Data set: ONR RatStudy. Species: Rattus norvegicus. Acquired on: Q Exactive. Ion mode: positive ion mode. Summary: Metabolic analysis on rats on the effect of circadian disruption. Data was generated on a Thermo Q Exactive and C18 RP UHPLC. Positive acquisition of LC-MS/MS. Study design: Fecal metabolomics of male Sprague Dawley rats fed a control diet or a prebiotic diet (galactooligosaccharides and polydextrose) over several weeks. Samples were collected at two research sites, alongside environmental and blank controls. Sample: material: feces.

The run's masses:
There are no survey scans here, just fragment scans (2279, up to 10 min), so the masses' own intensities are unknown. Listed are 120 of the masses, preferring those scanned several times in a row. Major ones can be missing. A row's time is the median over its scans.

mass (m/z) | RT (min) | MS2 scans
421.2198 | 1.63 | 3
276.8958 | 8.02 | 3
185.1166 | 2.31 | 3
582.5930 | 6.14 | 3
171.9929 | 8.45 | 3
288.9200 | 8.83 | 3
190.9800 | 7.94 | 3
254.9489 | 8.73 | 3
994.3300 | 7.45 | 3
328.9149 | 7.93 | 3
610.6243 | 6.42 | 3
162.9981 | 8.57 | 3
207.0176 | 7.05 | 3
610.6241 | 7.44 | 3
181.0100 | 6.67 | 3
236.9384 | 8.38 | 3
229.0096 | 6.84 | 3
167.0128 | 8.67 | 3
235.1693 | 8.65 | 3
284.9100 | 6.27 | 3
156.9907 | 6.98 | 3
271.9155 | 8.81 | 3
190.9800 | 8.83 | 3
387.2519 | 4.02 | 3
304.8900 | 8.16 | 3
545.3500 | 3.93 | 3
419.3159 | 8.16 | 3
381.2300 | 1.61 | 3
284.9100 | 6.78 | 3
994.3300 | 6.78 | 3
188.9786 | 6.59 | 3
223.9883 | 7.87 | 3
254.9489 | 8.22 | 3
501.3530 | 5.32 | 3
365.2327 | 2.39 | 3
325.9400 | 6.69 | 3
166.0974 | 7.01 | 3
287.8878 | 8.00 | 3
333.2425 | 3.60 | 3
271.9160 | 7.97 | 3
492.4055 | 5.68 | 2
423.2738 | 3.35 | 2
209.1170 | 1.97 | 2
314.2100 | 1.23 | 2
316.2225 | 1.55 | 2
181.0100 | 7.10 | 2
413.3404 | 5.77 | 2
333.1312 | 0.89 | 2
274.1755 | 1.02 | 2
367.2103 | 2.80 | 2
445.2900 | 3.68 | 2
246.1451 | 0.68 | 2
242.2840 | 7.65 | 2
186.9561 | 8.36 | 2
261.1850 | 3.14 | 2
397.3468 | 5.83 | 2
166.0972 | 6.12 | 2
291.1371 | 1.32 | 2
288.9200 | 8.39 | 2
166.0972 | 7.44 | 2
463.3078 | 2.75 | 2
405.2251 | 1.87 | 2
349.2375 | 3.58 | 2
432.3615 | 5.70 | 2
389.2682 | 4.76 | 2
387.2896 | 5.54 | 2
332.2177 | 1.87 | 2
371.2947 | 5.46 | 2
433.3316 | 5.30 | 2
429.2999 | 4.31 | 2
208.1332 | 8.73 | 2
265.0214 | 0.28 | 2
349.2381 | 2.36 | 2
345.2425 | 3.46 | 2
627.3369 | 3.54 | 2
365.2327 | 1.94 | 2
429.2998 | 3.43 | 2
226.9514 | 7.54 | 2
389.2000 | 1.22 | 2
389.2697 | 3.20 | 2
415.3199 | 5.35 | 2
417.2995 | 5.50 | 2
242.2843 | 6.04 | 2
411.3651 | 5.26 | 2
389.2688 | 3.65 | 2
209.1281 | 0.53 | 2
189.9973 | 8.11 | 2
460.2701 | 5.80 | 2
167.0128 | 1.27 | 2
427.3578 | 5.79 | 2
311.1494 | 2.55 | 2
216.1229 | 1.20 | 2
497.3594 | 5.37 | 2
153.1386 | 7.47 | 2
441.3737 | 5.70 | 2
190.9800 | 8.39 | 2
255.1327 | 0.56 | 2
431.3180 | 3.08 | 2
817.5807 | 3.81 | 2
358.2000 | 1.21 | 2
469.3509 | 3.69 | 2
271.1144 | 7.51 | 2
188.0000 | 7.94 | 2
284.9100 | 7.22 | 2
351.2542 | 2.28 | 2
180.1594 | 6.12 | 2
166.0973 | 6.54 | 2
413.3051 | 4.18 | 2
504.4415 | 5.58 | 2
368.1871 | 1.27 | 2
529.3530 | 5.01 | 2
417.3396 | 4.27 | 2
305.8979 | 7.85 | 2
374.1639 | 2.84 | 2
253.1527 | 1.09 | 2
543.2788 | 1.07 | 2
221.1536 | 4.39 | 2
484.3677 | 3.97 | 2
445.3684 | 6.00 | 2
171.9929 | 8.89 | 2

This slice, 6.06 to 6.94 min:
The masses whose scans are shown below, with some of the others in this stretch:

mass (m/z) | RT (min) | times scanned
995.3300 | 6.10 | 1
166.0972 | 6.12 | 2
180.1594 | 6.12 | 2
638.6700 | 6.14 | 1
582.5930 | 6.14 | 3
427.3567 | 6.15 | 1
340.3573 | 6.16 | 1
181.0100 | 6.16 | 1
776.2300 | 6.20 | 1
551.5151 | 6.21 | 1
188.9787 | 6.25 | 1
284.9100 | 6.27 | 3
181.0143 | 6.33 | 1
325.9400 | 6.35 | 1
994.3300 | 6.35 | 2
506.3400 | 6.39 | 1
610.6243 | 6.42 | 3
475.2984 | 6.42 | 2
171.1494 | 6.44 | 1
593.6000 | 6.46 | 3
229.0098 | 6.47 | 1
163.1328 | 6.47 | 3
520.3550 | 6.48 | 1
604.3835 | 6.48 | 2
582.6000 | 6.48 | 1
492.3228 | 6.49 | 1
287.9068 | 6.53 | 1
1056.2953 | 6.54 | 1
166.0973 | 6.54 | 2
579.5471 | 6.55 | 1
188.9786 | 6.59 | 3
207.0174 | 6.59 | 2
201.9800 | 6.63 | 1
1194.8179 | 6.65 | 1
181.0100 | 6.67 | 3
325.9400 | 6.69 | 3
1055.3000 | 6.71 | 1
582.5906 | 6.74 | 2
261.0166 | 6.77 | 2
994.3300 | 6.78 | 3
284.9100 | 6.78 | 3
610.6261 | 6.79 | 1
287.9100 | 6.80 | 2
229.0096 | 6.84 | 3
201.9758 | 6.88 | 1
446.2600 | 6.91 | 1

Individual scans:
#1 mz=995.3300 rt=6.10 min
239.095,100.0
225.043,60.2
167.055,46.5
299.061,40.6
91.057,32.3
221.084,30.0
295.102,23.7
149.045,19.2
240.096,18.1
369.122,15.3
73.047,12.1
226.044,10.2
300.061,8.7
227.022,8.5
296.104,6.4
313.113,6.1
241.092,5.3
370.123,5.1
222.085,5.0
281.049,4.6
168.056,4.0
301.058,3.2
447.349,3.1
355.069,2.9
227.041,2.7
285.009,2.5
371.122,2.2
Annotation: Reads as siloxane background ion.

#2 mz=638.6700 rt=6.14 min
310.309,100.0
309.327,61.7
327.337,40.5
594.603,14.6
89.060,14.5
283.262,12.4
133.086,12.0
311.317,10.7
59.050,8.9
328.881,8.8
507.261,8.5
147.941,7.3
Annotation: By mass alone: 89.060 C4H9O2+, 59.050 C3H7O+.

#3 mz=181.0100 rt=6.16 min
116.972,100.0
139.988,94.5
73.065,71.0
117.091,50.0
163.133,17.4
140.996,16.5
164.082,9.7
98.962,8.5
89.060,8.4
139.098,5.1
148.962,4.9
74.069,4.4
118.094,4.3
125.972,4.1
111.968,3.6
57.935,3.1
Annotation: Unknown.

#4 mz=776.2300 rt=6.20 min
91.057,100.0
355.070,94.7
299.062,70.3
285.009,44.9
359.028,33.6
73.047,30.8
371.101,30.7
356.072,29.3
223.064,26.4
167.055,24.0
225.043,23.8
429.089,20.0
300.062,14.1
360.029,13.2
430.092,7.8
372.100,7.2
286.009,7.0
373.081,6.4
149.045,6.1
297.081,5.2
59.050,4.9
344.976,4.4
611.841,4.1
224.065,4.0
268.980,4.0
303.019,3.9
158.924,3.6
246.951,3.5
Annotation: Reads as siloxane background ion.

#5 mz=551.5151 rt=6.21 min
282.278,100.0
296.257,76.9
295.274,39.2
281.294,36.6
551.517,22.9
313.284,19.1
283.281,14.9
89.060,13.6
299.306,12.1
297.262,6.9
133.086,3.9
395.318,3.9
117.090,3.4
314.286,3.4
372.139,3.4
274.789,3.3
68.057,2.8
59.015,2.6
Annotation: Ion formula probably C34H67N2O3+.
Peak assignments:
281.294 C18H37N2+
282.278 C18H36NO+
295.274 C18H35N2O+
296.257 C18H34NO2+
299.306 C18H39N2O+
313.284 C18H37N2O2+
551.517 C34H67N2O3+ precursor

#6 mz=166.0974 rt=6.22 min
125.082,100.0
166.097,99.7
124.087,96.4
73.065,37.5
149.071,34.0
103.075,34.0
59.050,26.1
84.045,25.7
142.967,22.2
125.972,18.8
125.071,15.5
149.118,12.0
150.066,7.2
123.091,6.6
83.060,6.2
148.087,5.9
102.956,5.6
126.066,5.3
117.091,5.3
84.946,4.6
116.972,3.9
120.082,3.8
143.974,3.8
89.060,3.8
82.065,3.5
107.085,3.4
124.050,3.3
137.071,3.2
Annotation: Ion formula C8H12N3O+; adduct and structure open.
Peak assignments:
59.050 C3H7O+
73.065 C4H9O+
83.060 C4H7N2+
84.045 C4H6NO+
123.091 C7H11N2+
124.087 C6H10N3+
125.071 C6H9N2O+
126.066 C5H8N3O+
148.087 C8H10N3+
149.071 C8H9N2O+
150.066 C7H8N3O+
166.097 C8H12N3O+ precursor

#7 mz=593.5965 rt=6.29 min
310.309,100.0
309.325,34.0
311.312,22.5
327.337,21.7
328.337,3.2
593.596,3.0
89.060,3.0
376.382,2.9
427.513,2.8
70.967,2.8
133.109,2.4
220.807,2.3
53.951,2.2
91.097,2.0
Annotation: [M+H]+ of C38H76N2O2; probably CCCCCCCCCCCCCCCCCC(=O)NCCNC(=O)CCCCCCCCCCCCCCCCC or a near isomer. Class: Fatty Acyls.
Peak assignments:
309.325 C20H41N2+
310.309 C20H40NO+
327.337 C20H43N2O+
593.596 C38H77N2O2+ precursor

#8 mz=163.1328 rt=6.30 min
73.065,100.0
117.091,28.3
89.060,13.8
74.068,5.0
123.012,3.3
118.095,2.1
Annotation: Likely Diethylene glycol diethyl ether, CCOCCOCCOCC (C8H18O3, [M+H]+). Class: Organooxygen compounds.
Peak assignments:
73.065 C4H9O+ (piece *CCOCC)
89.060 C4H9O2+ (piece *OCCOCC)
117.091 C6H13O2+
Possible structures for C8H18O3 [M+H]+ (probability):
Diethylene glycol diethyl ether, CCOCCOCCOCC, p=0.80
not listed, p=0.20

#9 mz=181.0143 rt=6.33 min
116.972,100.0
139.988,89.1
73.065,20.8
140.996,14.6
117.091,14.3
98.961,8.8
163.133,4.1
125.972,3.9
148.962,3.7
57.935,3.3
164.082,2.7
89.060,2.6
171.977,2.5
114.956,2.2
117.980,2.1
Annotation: Reads as inorganic or metal-containing ion.

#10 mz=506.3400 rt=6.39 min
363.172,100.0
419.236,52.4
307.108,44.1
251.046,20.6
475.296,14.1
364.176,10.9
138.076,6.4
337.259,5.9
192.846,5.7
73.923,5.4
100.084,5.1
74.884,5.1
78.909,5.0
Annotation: Ranked ion formulas (unconfirmed): C29H49NO4P+, score 0.22. Losses from the precursor: CH5N to 475.296.

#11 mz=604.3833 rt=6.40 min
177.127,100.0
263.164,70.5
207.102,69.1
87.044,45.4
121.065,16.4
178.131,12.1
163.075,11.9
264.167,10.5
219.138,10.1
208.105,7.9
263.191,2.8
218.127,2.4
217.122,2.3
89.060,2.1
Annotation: Likely Cc1cc(CCC(=O)OCCOCCOCCOC(=O)CCc2cc(C)c(O)c(C(C)(C)C)c2)cc(C(C)(C)C)c1O (C34H50O8, [M+NH4]+). Class: Benzene and substituted derivatives.
Peak assignments:
87.044 C4H7O2+
121.065 C8H9O+
163.075 C10H11O2+
177.127 C12H17O+ (piece *Cc1cc(C)c(O)c(C(C)(C)C)c1)
207.102 C12H15O3+
219.138 C14H19O2+ (piece *C(=O)CCc1cc(C)c(O)c(C(C)(C)C)c1)
263.164 C16H23O3+ (piece *CCOC(=O)CCc1cc(C)c(O)c(C(C)(C)C)c1)
Possible structures for C34H50O8 [M+NH4]+ (probability):
Cc1cc(CCC(=O)OCCOCCOCCOC(=O)CCc2cc(C)c(O)c(C(C)(C)C)c2)cc(C(C)(C)C)c1O, p=0.85
not listed, p=0.15

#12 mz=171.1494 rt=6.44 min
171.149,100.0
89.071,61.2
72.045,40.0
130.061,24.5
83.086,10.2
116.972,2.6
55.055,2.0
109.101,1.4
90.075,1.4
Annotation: Tentatively 3-Cyclohexyl-1,1-dimethylurea, CN(C)C(=O)NC1CCCCC1 (C9H18N2O, [M+H]+).
Peak assignments:
72.045 C3H6NO+
83.086 C6H11+
89.071 C3H9N2O+
171.149 C9H19N2O+ precursor
Possible structures for C9H18N2O [M+H]+ (probability):
3-Cyclohexyl-1,1-dimethylurea, CN(C)C(=O)NC1CCCCC1, p=0.53
not listed, p=0.47

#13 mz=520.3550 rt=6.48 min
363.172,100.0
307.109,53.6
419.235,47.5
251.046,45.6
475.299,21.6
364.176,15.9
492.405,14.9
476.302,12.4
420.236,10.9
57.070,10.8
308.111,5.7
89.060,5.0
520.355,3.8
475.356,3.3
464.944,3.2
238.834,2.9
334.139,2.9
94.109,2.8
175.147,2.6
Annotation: Tentatively bis(2,4-ditert-butylphenyl) ethyl phosphate, CCOP(=O)(Oc1ccc(C(C)(C)C)cc1C(C)(C)C)Oc1ccc(C(C)(C)C)cc1C(C)(C)C (C30H47O4P, [M+NH4]+).
Peak assignments:
57.070 C4H9+
251.046 C12H12O4P+
307.109 C16H20O4P+
363.172 C20H28O4P+
419.235 C24H36O4P+
475.299 C28H44O4P+
476.302 C28H45O4P+•
520.355 C30H51NO4P+ precursor
Possible structures for C30H47O4P [M+NH4]+ (probability):
bis(2,4-ditert-butylphenyl) ethyl phosphate, CCOP(=O)(Oc1ccc(C(C)(C)C)cc1C(C)(C)C)Oc1ccc(C(C)(C)C)cc1C(C)(C)C, p=0.66
not listed, p=0.34

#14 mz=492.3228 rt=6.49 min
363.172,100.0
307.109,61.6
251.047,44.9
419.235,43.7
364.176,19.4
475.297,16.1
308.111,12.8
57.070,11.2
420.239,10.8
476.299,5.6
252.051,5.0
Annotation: Tentatively bis(2,4-ditert-butylphenyl) hydrogen phosphate, CC(C)(C)c1ccc(OP(=O)(O)Oc2ccc(C(C)(C)C)cc2C(C)(C)C)c(C(C)(C)C)c1 (C28H43O4P, [M+NH4]+). Class: Organic phosphoric acids and derivatives.
Peak assignments:
57.070 C4H9+
251.047 C12H12O4P+
307.109 C16H20O4P+
363.172 C20H28O4P+
419.235 C24H36O4P+
475.297 C28H44O4P+
Possible structures for C28H43O4P [M+NH4]+ (probability):
bis(2,4-ditert-butylphenyl) hydrogen phosphate, CC(C)(C)c1ccc(OP(=O)(O)Oc2ccc(C(C)(C)C)cc2C(C)(C)C)c(C(C)(C)C)c1, p=0.64
bis(2,6-ditert-butylphenyl) hydrogen phosphate, CC(C)(C)c1cccc(C(C)(C)C)c1OP(=O)(O)Oc1c(C(C)(C)C)cccc1C(C)(C)C, p=0.04
bis(3,5-ditert-butylphenyl) hydrogen phosphate, CC(C)(C)c1cc(OP(=O)(O)Oc2cc(C(C)(C)C)cc(C(C)(C)C)c2)cc(C(C)(C)C)c1, p=0.03
not listed, p=0.29

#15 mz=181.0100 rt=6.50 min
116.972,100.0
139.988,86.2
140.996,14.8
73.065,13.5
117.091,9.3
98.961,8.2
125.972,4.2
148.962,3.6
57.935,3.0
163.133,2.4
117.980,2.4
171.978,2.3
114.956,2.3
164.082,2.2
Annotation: Reads as inorganic or metal-containing ion. This scan alone may not settle the call.

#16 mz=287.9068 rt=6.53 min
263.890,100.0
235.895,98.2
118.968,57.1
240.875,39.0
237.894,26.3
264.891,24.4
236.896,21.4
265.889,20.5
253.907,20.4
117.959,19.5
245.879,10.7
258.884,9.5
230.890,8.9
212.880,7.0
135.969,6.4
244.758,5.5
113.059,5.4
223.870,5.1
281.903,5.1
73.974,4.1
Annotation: Reads as inorganic or metal-containing ion.

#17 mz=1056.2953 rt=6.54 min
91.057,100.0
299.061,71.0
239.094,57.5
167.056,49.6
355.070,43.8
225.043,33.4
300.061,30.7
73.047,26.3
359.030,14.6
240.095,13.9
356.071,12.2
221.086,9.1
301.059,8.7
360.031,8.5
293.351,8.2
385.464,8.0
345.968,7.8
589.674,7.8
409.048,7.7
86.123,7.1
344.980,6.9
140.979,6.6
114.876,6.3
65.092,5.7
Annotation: Reads as siloxane background ion.

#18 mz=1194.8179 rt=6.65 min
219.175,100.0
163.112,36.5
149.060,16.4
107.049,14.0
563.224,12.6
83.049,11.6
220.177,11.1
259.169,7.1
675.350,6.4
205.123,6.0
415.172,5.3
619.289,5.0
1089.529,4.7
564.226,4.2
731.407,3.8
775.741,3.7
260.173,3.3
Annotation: C73H108O12, seen as [M+NH4]+; assigned to Antioxidant 1010, CC(C)(C)c1cc(CCC(=O)OCC(COC(=O)CCc2cc(C(C)(C)C)c(O)c(C(C)(C)C)c2)(COC(=O)CCc2cc(C(C)(C)C)c(O)c(C(C)(C)C)c2)COC(=O)CCc2cc(C(C)(C)C)c(O)c(C(C)(C)C)c2)cc(C(C)(C)C)c1O.
Peak assignments:
83.049 C5H7O+
107.049 C7H7O+ hydroxybenzyl
149.060 C9H9O2+
163.112 C11H15O+
205.123 C13H17O2+
219.175 C15H23O+ (piece *Cc1cc(C(C)(C)C)c(O)c(C(C)(C)C)c1)
259.169 C17H23O2+
675.350 C40H51O9+
Possible structures for C73H108O12 [M+NH4]+ (probability):
Antioxidant 1010, CC(C)(C)c1cc(CCC(=O)OCC(COC(=O)CCc2cc(C(C)(C)C)c(O)c(C(C)(C)C)c2)(COC(=O)CCc2cc(C(C)(C)C)c(O)c(C(C)(C)C)c2)COC(=O)CCc2cc(C(C)(C)C)c(O)c(C(C)(C)C)c2)cc(C(C)(C)C)c1O, p=0.90
not listed, p=0.10

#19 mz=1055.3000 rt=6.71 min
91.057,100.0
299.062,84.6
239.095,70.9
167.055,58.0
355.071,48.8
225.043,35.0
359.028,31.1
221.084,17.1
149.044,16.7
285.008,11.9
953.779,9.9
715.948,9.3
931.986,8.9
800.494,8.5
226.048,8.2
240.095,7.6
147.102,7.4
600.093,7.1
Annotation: Reads as siloxane background ion.

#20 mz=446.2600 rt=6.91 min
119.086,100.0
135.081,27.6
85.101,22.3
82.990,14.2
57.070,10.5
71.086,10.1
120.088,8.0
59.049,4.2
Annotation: By mass alone: 119.086 C9H11+, 85.101 C6H13+, 71.086 C5H11+, 57.070 C4H9+.

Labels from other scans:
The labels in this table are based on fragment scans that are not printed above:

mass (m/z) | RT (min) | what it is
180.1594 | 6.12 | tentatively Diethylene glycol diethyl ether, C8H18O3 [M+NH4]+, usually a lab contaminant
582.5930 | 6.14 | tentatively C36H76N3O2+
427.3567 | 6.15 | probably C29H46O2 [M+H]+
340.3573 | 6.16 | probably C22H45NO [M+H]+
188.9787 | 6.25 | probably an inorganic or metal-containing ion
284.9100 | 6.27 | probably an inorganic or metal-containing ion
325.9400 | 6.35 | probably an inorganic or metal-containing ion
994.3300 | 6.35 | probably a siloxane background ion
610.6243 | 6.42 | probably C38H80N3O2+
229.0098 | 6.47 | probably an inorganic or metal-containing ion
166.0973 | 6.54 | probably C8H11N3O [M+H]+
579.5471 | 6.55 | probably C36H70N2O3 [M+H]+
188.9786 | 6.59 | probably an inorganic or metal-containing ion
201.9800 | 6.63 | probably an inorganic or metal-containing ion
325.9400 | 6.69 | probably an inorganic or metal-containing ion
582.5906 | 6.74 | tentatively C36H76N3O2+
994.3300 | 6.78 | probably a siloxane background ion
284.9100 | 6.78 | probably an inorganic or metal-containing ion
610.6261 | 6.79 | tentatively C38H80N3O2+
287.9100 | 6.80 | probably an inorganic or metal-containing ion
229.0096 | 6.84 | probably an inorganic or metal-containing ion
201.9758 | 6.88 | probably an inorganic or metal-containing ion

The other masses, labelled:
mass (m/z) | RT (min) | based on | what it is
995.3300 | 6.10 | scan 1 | probably a siloxane background ion
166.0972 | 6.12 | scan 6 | C8H12N3O+
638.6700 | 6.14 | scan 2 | unassigned
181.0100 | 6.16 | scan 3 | unassigned
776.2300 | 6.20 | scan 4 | probably a siloxane background ion
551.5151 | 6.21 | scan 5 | tentatively C34H67N2O3+
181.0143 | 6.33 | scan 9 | probably an inorganic or metal-containing ion
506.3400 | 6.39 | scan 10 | unassigned
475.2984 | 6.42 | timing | probably [M+H]+ of the molecule that gives 492.3228 (C28H43O4P), usually a lab contaminant
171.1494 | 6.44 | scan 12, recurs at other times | tentatively 3-Cyclohexyl-1,1-dimethylurea, C9H18N2O [M+H]+ (perhaps background, or a peak's tail)
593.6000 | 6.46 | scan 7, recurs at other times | likely CCCCCCCCCCCCCCCCCC(=O)NCCNC(=O)CCCCCCCCCCCCCCCCC or an isomer, C38H76N2O2 [M+H]+, usually a lab contaminant (perhaps background, or a peak's tail)
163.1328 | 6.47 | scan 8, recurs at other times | likely Diethylene glycol diethyl ether, C8H18O3 [M+H]+, usually a lab contaminant (perhaps background, or a peak's tail)
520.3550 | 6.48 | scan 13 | tentatively bis(2,4-ditert-butylphenyl) ethyl phosphate, C30H47O4P [M+NH4]+, usually a lab contaminant
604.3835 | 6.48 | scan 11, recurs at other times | likely Cc1cc(CCC(=O)OCCOCCOCCOC(=O)CCc2cc(C)c(O)c(C(C)(C)C)c2)cc(C(C)(C)C)c1O, C34H50O8 [M+NH4]+, usually a lab contaminant (perhaps background, or a peak's tail)
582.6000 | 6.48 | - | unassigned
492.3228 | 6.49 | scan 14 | tentatively bis(2,4-ditert-butylphenyl) hydrogen phosphate, C28H43O4P [M+NH4]+, usually a lab contaminant
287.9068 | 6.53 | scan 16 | probably an inorganic or metal-containing ion
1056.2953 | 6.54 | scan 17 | probably a siloxane background ion
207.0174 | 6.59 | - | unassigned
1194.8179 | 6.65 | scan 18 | Antioxidant 1010, C73H108O12 [M+NH4]+, usually a lab contaminant
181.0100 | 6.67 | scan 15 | probably an inorganic or metal-containing ion
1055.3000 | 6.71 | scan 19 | probably a siloxane background ion
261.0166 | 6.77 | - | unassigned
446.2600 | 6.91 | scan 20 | unassigned

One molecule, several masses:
- At 6.49 min, 2 masses probably come from one molecule, tentatively bis(2,4-ditert-butylphenyl) hydrogen phosphate (C28H43O4P), usually a lab contaminant: 492.3228 [M+NH4]+ and 475.2984 [M+H]+.